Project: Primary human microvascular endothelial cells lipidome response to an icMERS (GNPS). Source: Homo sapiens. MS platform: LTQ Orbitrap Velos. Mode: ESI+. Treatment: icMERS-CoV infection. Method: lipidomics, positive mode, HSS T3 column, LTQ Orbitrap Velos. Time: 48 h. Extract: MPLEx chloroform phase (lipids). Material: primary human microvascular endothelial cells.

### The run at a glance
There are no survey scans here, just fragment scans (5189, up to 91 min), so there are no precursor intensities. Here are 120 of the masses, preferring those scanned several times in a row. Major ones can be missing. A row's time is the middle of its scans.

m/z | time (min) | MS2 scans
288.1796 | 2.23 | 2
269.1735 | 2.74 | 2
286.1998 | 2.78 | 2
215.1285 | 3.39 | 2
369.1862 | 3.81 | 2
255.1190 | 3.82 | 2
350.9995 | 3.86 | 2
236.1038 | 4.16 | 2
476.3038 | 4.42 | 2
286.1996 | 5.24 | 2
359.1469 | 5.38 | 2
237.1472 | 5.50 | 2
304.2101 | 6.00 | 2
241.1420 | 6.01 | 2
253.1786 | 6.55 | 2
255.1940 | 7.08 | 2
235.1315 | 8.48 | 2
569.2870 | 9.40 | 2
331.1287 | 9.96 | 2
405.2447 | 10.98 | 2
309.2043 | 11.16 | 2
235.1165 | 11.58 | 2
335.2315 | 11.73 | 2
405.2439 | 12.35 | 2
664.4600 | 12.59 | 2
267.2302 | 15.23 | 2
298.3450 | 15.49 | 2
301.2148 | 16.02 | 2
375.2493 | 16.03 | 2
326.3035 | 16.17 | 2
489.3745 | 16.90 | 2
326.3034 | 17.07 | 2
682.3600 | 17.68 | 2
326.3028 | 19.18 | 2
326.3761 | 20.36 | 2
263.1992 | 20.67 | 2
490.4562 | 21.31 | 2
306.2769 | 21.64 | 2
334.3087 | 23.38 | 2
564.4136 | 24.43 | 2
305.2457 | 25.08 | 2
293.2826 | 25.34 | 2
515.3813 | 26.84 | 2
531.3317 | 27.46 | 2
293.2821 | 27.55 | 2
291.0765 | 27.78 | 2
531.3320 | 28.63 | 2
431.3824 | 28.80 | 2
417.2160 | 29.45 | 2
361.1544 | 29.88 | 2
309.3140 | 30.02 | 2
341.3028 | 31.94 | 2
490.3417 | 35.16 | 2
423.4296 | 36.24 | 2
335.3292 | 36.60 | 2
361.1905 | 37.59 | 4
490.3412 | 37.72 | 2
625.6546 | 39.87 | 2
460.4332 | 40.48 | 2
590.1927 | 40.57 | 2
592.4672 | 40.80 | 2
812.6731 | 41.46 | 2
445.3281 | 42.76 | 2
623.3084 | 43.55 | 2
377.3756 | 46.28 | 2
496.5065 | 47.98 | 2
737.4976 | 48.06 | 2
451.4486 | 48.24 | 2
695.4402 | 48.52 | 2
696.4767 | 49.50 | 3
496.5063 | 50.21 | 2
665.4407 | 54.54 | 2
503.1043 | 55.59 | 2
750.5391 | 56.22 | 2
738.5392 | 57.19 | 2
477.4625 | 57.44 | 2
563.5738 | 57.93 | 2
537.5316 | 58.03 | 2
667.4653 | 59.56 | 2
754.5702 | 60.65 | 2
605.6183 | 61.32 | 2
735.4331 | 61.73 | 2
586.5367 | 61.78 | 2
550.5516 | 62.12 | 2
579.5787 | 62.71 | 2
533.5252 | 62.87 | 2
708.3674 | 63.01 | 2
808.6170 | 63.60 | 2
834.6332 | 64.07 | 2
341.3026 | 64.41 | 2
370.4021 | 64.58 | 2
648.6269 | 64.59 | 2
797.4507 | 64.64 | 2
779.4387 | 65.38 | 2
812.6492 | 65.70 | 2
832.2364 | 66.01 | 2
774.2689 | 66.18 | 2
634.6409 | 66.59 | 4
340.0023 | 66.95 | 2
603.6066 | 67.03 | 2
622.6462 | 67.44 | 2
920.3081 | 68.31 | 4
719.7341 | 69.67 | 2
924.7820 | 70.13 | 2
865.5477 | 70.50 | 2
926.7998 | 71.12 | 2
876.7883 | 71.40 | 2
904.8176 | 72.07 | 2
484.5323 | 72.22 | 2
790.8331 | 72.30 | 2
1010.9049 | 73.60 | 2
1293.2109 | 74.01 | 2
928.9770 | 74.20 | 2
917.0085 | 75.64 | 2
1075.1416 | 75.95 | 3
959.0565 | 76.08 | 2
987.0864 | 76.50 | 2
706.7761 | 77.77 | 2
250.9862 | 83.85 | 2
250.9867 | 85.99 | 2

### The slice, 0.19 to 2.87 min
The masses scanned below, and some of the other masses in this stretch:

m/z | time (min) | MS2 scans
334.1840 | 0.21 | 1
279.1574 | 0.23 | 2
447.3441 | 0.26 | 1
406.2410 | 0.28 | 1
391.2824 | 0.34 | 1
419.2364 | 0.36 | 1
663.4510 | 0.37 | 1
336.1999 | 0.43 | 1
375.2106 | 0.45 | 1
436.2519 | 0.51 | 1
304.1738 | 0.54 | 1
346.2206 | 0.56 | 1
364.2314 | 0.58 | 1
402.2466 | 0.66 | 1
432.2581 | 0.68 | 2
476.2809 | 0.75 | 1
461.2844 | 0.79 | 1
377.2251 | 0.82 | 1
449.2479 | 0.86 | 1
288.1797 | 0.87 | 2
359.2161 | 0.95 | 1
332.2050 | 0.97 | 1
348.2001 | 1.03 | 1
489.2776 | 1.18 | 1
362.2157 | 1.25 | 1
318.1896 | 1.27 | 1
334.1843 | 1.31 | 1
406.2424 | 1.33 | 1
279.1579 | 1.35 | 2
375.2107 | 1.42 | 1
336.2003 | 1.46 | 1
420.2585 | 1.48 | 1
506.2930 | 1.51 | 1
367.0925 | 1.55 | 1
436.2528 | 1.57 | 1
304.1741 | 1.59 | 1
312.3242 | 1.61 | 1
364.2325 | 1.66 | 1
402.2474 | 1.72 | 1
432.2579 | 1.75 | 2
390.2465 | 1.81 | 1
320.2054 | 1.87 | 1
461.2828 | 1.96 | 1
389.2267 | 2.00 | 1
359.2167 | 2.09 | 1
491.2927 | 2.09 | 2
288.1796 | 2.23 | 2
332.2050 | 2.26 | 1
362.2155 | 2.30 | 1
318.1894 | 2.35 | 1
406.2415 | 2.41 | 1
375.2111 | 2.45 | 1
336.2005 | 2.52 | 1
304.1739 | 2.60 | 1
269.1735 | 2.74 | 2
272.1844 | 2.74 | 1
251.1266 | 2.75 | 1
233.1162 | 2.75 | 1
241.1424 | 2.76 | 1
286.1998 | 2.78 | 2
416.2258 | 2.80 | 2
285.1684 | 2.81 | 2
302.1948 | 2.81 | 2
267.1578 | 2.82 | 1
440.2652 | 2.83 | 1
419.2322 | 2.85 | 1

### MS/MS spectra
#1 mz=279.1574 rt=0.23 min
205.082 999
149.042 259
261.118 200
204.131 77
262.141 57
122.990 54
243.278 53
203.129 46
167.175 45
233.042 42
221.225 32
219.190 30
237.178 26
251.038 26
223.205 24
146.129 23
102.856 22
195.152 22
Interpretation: Ion formula probably C16H23O4+. Much of the strong signal is not assigned to this ion.

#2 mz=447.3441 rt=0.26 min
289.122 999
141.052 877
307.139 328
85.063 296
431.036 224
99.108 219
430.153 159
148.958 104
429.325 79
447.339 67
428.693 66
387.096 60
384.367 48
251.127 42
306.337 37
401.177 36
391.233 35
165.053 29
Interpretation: Ion formula probably C28H47O4+. A better scan would help confirm this. Much of the strong signal is not assigned to this ion.

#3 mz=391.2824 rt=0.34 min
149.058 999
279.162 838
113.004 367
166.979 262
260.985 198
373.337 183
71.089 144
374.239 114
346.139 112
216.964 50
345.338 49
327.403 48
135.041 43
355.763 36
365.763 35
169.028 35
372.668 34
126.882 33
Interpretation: Ion formula probably C24H39O4+. Much of the strong signal is not assigned to this ion.

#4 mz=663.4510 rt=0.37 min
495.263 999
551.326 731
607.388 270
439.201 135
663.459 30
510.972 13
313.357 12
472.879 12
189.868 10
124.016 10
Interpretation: Likely Tris(2,4-di-tert-butylphenyl)phosphate, CC(C)(C)c1ccc(OP(=O)(Oc2ccc(C(C)(C)C)cc2C(C)(C)C)Oc2ccc(C(C)(C)C)cc2C(C)(C)C)c(C(C)(C)C)c1 or a close isomer (C42H63O4P, [M+H]+). Likely class: Organic phosphoric acids and derivatives.
Assigned peaks: 607.388 = C38H56O4P+ (loss of C4H8) | 551.326 = C34H48O4P+ | 495.263 = C30H40O4P+ | 439.201 = C26H32O4P+
Ranked candidates for C42H63O4P [M+H]+: 0.40 Tris(2,4-di-tert-butylphenyl)phosphate, CC(C)(C)c1ccc(OP(=O)(Oc2ccc(C(C)(C)C)cc2C(C)(C)C)Oc2ccc(C(C)(C)C)cc2C(C)(C)C)c(C(C)(C)C)c1 | 0.04 tris(3,5-ditert-butylphenyl) phosphate, CC(C)(C)c1cc(OP(=O)(Oc2cc(C(C)(C)C)cc(C(C)(C)C)c2)Oc2cc(C(C)(C)C)cc(C(C)(C)C)c2)cc(C(C)(C)C)c1 | 0.56 something else

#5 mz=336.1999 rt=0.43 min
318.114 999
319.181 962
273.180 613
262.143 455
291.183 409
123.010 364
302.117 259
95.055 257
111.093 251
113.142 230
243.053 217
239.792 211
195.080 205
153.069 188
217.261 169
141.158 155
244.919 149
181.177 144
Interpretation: No confident match or formula.

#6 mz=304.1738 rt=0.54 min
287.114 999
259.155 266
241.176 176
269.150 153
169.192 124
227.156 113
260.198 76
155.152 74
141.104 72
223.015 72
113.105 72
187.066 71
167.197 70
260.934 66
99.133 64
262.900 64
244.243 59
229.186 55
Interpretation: Ion formula probably C14H26NO6+. A better scan would help confirm this. Much of the strong signal is not assigned to this ion.

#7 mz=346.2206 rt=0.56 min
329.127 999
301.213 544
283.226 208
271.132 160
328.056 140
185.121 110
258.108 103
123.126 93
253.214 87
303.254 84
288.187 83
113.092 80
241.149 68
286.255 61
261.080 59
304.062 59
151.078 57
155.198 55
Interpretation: Ion formula probably C17H32NO6+. This spectrum alone may not be enough to confirm it. Much of the strong signal is not assigned to this ion.

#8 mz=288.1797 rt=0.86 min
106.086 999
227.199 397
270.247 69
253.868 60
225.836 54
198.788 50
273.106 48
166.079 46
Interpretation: Ion formula probably C14H26NO5+. A better scan would help confirm this.
Assigned peaks: 106.086 = C4H12NO2+

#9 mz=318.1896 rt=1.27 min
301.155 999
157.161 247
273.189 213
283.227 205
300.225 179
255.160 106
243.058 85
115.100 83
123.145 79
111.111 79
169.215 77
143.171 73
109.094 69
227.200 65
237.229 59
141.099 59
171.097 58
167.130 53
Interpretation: Ion formula probably C15H28NO6+. A better scan would help confirm this.

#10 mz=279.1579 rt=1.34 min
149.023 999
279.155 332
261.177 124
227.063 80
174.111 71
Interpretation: Ion C16H23O4+, likely [M+H]+ of C16H22O4; structure open.
Assigned peaks: 279.155 = C16H23O4+ precursor | 149.023 = C8H5O3+

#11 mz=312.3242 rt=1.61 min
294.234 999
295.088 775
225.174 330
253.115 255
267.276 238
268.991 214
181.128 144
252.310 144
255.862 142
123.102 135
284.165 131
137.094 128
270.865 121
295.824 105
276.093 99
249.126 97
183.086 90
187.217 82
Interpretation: Ion formula probably C20H42NO+. Much of the strong signal is not assigned to this ion.

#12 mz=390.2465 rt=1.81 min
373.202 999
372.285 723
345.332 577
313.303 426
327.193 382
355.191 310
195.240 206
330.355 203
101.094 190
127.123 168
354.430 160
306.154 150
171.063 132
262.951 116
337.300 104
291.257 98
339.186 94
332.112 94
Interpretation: Low-mass fragments fit 127.123 C7H15N2+.

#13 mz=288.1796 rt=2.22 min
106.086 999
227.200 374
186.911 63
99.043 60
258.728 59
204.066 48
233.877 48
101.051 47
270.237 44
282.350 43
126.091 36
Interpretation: Ion formula probably C14H26NO5+. A better scan would help confirm this.
Assigned peaks: 106.086 = C4H12NO2+ | 99.043 = C5H7O2+

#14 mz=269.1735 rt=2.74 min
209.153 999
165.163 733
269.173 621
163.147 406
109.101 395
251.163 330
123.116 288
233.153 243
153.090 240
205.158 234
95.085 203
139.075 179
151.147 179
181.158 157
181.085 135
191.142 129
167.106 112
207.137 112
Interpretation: Ion formula C15H25O4+; adduct and structure open.
Assigned peaks: 269.173 = C15H25O4+ precursor | 251.163 = C15H23O3+ (loss of H2O) | 233.153 = C15H21O2+ (loss of 2 H2O) | 209.153 = C13H21O2+ (loss of C2H4O2) | 207.137 = C13H19O2+ (loss of C2H6O2) | 205.158 = C14H21O+ (loss of CH2O2 + H2O) | 191.142 = C13H19O+ (loss of C2H6O3) | 181.158 = C12H21O+ (loss of C3H4O3) | 181.085 = C10H13O3+ (loss of C5H12O) | 167.106 = C10H15O2+ | 165.163 = C12H21+ | 163.147 = C12H19+ | 153.090 = C9H13O2+ | 151.147 = C11H19+ | 139.075 = C8H11O2+ | 123.116 = C9H15+ | 109.101 = C8H13+ | 95.085 = C7H11+

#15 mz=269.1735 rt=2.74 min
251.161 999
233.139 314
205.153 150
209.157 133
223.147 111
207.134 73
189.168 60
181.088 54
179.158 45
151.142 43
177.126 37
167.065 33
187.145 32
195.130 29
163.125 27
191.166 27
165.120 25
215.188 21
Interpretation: Ion formula probably C15H25O4+.

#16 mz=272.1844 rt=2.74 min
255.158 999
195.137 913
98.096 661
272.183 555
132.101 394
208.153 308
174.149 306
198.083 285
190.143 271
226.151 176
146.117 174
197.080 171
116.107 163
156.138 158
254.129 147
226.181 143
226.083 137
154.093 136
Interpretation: Ion formula C14H26NO4+; adduct and structure open.
Assigned peaks: 272.183 = C14H26NO4+ precursor | 255.158 = C14H23O4+ (loss of NH3) | 208.153 = C9H22NO4+ (loss of C5H4) | 195.137 = C12H19O2+ (loss of C2H7NO2) | 190.143 = C9H20NO3+ (loss of C5H6O) | 174.149 = C9H20NO2+ (loss of C5H6O2) | 156.138 = C9H18NO+

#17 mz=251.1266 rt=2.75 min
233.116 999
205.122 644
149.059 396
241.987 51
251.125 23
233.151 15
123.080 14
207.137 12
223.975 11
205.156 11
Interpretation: Ion C14H19O4+, likely [M+H]+ of C14H18O4; structure open.
Assigned peaks: 251.125 = C14H19O4+ precursor | 233.116 = C14H17O3+ (loss of H2O) | 205.122 = C13H17O2+ (loss of CH2O2) | 149.059 = C9H9O2+
Ranked candidates for C14H18O4 [M+H]+: 0.22 5-(4-ethoxyphenyl)-3-methyl-5-oxopentanoic acid, CCOc1ccc(C(=O)CC(C)CC(=O)O)cc1 | 0.17 6-(4-ethoxyphenyl)-6-oxohexanoic acid, CCOc1ccc(C(=O)CCCCC(=O)O)cc1 | 0.61 something else

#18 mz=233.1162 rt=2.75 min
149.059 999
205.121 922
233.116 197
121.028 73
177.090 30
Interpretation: Appears at about the same time as scan 17, and the two masses fit one molecule, C14H18O4, as [M+H]+ there and [M+H-H2O]+ here. [M+H-H2O]+ of C14H18O4; a weak lead is 5-(4-ethoxyphenyl)-3-methyl-5-oxopentanoic acid, CCOc1ccc(C(=O)CC(C)CC(=O)O)cc1 or something close to it. Likely class: Organooxygen compounds.
Assigned peaks: 233.116 = C14H17O3+ precursor | 205.121 = C13H17O2+ (loss of CO) | 149.059 = C9H9O2+ (loss of C5H8O) | 121.028 = C7H5O2+
Ranked candidates for C14H18O4 [M+H-H2O]+: 0.30 5-(4-ethoxyphenyl)-3-methyl-5-oxopentanoic acid, CCOc1ccc(C(=O)CC(C)CC(=O)O)cc1 | 0.70 something else

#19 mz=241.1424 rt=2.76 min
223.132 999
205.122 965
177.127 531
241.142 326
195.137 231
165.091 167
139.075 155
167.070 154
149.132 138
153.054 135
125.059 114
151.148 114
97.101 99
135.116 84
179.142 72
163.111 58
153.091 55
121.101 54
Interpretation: Ion C13H21O4+, likely [M+H]+ of C13H20O4; structure open.
Assigned peaks: 241.142 = C13H21O4+ precursor | 223.132 = C13H19O3+ (loss of H2O) | 205.122 = C13H17O2+ (loss of 2 H2O) | 195.137 = C12H19O2+ (loss of CH2O2) | 179.142 = C12H19O+ (loss of CH2O3) | 177.127 = C12H17O+ (loss of CH2O2 + H2O) | 167.070 = C9H11O3+ (loss of C4H10O) | 165.091 = C10H13O2+ (loss of C3H8O2) | 163.111 = C11H15O+ (loss of C2H6O3) | 153.091 = C9H13O2+ (loss of C4H8O2) | 153.054 = C8H9O3+ (loss of C5H12O) | 151.148 = C11H19+ (loss of C2H2O4) | 149.132 = C11H17+ (loss of C2H4O4) | 139.075 = C8H11O2+ | 135.116 = C10H15+ | 125.059 = C7H9O2+ | 121.101 = C9H13+ | 97.101 = C7H13+

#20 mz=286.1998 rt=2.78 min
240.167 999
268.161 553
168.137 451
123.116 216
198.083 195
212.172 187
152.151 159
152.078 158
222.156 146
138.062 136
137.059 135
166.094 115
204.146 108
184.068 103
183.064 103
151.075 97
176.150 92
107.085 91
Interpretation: Ion formula probably C15H28NO4+. A better scan would help confirm this. Much of the strong signal is not assigned to this ion.

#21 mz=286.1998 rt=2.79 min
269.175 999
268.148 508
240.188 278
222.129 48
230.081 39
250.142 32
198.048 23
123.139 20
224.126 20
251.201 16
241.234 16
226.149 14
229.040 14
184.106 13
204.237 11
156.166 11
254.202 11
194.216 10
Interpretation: Ion formula C15H28NO4+; adduct and structure open. A better scan would help confirm this.

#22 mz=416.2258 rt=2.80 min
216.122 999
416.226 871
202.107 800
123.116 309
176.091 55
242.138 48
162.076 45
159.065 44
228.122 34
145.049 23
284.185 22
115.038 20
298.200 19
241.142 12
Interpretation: Ion formula probably C20H34NO8+.
Assigned peaks: 416.226 = C20H34NO8+ precursor | 242.138 = C12H20NO4+ | 216.122 = C10H18NO4+ | 202.107 = C9H16NO4+ | 176.091 = C7H14NO4+ | 162.076 = C6H12NO4+ | 159.065 = C7H11O4+ | 123.116 = C9H15+

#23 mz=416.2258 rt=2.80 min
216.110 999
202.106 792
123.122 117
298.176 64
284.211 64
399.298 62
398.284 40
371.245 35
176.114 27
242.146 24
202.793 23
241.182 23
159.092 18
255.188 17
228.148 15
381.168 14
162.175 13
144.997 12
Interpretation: Ion formula C20H34NO8+; adduct and structure open. A better scan would help confirm this. Much of the strong signal is not assigned to this ion.

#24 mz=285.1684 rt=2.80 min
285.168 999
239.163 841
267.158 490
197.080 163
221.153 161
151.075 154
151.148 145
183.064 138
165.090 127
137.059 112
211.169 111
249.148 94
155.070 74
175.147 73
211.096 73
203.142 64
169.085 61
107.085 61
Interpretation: Ion C15H25O5+, likely [M+H]+ of C15H24O5; structure open.
Assigned peaks: 285.168 = C15H25O5+ precursor | 267.158 = C15H23O4+ (loss of H2O) | 249.148 = C15H21O3+ (loss of 2 H2O) | 239.163 = C14H23O3+ (loss of CH2O2) | 221.153 = C14H21O2+ (loss of CH2O2 + H2O) | 211.169 = C13H23O2+ (loss of C2H2O3) | 211.096 = C11H15O4+ (loss of C4H10O) | 203.142 = C14H19O+ | 197.080 = C10H13O4+ (loss of C5H12O) | 183.064 = C9H11O4+ | 175.147 = C13H19+ | 169.085 = C9H13O3+ | 165.090 = C10H13O2+ | 155.070 = C8H11O3+ | 151.148 = C11H19+ | 151.075 = C9H11O2+ | 137.059 = C8H9O2+ | 107.085 = C8H11+

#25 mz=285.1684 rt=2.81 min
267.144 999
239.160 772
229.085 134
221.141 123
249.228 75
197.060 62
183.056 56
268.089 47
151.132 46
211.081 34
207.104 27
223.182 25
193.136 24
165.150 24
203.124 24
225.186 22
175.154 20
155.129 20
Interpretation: Ion formula C15H25O5+; adduct and structure open. A better scan would help confirm this. Much of the strong signal is not assigned to this ion.

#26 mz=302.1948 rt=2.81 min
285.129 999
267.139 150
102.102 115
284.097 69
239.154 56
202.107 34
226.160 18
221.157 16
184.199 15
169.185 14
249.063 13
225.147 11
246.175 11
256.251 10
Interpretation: Appears at about the same time as scan 24, and the two masses fit one molecule, C15H24O5, as [M+H]+ there and [M+NH4]+ here. So this ion is probably C15H28NO5+.

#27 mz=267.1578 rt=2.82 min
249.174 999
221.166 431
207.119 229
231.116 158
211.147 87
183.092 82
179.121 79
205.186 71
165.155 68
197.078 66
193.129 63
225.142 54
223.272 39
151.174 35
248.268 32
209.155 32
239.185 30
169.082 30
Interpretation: Ion formula C15H23O4+; adduct and structure open. A better scan would help confirm this. Much of the strong signal is not assigned to this ion.

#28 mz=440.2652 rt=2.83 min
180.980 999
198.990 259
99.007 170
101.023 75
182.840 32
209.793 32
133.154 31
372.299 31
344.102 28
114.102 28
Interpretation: Likely Docusate, CCCCC(CC)COC(=O)CC(C(=O)OCC(CC)CCCC)S(=O)(=O)O or a close isomer (C20H38O7S, [M+NH4]+).
Assigned peaks: 198.990 = C4H7O7S+ | 180.980 = C4H5O6S+ | 101.023 = C4H5O3+ | 99.007 = C4H3O3+
Ranked candidates for C20H38O7S [M+NH4]+: 0.41 Docusate, CCCCC(CC)COC(=O)CC(C(=O)OCC(CC)CCCC)S(=O)(=O)O | 0.08 1,4-dioctoxy-1,4-dioxobutane-2-sulfonic acid, CCCCCCCCOC(=O)CC(C(=O)OCCCCCCCC)S(=O)(=O)O | 0.06 CCCC(C)C(CC)OC(=O)CC(C(=O)OC(CC)C(C)CCC)S(=O)(=O)O | 0.05 1,4-di(octan-2-yloxy)-1,4-dioxobutane-2-sulfonic acid, CCCCCCC(C)OC(=O)CC(C(=O)OC(C)CCCCCC)S(=O)(=O)O | 0.04 1,4-di(octan-3-yloxy)-1,4-dioxobutane-2-sulfonic acid, CCCCCC(CC)OC(=O)CC(C(=O)OC(CC)CCCCC)S(=O)(=O)O | 0.36 something else

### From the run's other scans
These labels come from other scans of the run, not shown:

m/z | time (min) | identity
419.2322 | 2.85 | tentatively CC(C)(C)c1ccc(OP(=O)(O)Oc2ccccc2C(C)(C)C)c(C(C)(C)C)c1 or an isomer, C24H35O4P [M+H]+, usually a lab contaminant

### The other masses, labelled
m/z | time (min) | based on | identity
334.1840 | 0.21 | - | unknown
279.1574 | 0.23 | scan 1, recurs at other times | tentatively C16H23O4+ (the spectrum may be mixed) (perhaps background, or a peak's tail)
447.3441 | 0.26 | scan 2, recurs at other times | tentatively C28H47O4+ (the spectrum may be mixed) (perhaps background, or a peak's tail)
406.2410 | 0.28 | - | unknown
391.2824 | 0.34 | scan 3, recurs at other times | tentatively C24H39O4+ (the spectrum may be mixed) (perhaps background, or a peak's tail)
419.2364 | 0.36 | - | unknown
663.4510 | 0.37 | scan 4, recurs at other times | likely Tris(2,4-di-tert-butylphenyl)phosphate or an isomer, C42H63O4P [M+H]+, usually a lab contaminant (perhaps background, or a peak's tail)
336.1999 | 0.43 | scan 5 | unknown
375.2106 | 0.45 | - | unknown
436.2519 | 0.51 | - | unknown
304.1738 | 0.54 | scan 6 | tentatively C14H26NO6+ (the spectrum may be mixed)
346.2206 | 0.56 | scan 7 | tentatively C17H32NO6+ (the spectrum may be mixed)
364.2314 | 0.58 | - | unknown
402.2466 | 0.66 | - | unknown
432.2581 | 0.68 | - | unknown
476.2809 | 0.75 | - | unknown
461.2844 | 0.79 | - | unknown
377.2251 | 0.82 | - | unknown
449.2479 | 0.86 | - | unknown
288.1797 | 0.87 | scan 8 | tentatively C14H26NO5+
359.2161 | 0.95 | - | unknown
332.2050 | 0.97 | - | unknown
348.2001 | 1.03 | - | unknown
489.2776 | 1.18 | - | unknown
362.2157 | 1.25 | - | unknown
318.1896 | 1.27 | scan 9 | tentatively C15H28NO6+
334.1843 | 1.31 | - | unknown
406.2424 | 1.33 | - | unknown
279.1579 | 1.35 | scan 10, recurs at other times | probably C16H22O4 [M+H]+ (perhaps background, or a peak's tail)
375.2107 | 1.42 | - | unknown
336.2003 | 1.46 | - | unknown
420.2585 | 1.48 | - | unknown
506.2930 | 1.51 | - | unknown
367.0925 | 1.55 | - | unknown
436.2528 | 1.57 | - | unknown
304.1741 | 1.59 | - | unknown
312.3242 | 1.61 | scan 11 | tentatively C20H42NO+ (the spectrum may be mixed)
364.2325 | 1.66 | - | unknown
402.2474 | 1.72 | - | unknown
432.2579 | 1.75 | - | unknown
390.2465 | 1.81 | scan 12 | unknown
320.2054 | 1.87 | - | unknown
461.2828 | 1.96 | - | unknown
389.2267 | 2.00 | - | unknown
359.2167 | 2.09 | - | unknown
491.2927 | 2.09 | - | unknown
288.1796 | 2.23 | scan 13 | tentatively C14H26NO5+
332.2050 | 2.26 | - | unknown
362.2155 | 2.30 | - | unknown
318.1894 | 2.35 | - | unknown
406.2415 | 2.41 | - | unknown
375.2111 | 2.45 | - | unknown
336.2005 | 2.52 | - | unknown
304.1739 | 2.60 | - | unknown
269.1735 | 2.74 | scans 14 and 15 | C15H25O4+
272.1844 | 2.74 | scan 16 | C14H26NO4+
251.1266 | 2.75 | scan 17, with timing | probably [M+H]+ of the molecule that gives 233.1162 (C14H18O4)
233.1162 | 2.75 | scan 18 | tentatively 5-(4-ethoxyphenyl)-3-methyl-5-oxopentanoic acid or an isomer, C14H18O4 [M+H-H2O]+
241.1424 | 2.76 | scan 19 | probably C13H20O4 [M+H]+
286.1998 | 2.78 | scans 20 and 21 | tentatively C15H28NO4+ (the spectrum may be mixed)
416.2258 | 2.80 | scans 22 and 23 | tentatively C20H34NO8+
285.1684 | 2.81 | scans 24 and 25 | probably C15H24O5 [M+H]+
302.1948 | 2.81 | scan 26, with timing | probably [M+NH4]+ of the molecule that gives 285.1684 (C15H24O5)
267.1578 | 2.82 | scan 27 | probably C15H23O4+ (the spectrum may be mixed)
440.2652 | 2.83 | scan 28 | likely Docusate or an isomer, C20H38O7S [M+NH4]+, usually a lab contaminant

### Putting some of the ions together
- At 2.75 min, 2 masses probably come from one molecule, tentatively 5-(4-ethoxyphenyl)-3-methyl-5-oxopentanoic acid or an isomer (C14H18O4): 233.1162 [M+H-H2O]+ and 251.1266 [M+H]+.
- At 2.81 min, 2 masses probably come from one molecule, C15H24O5: 285.1684 [M+H]+ and 302.1948 [M+NH4]+.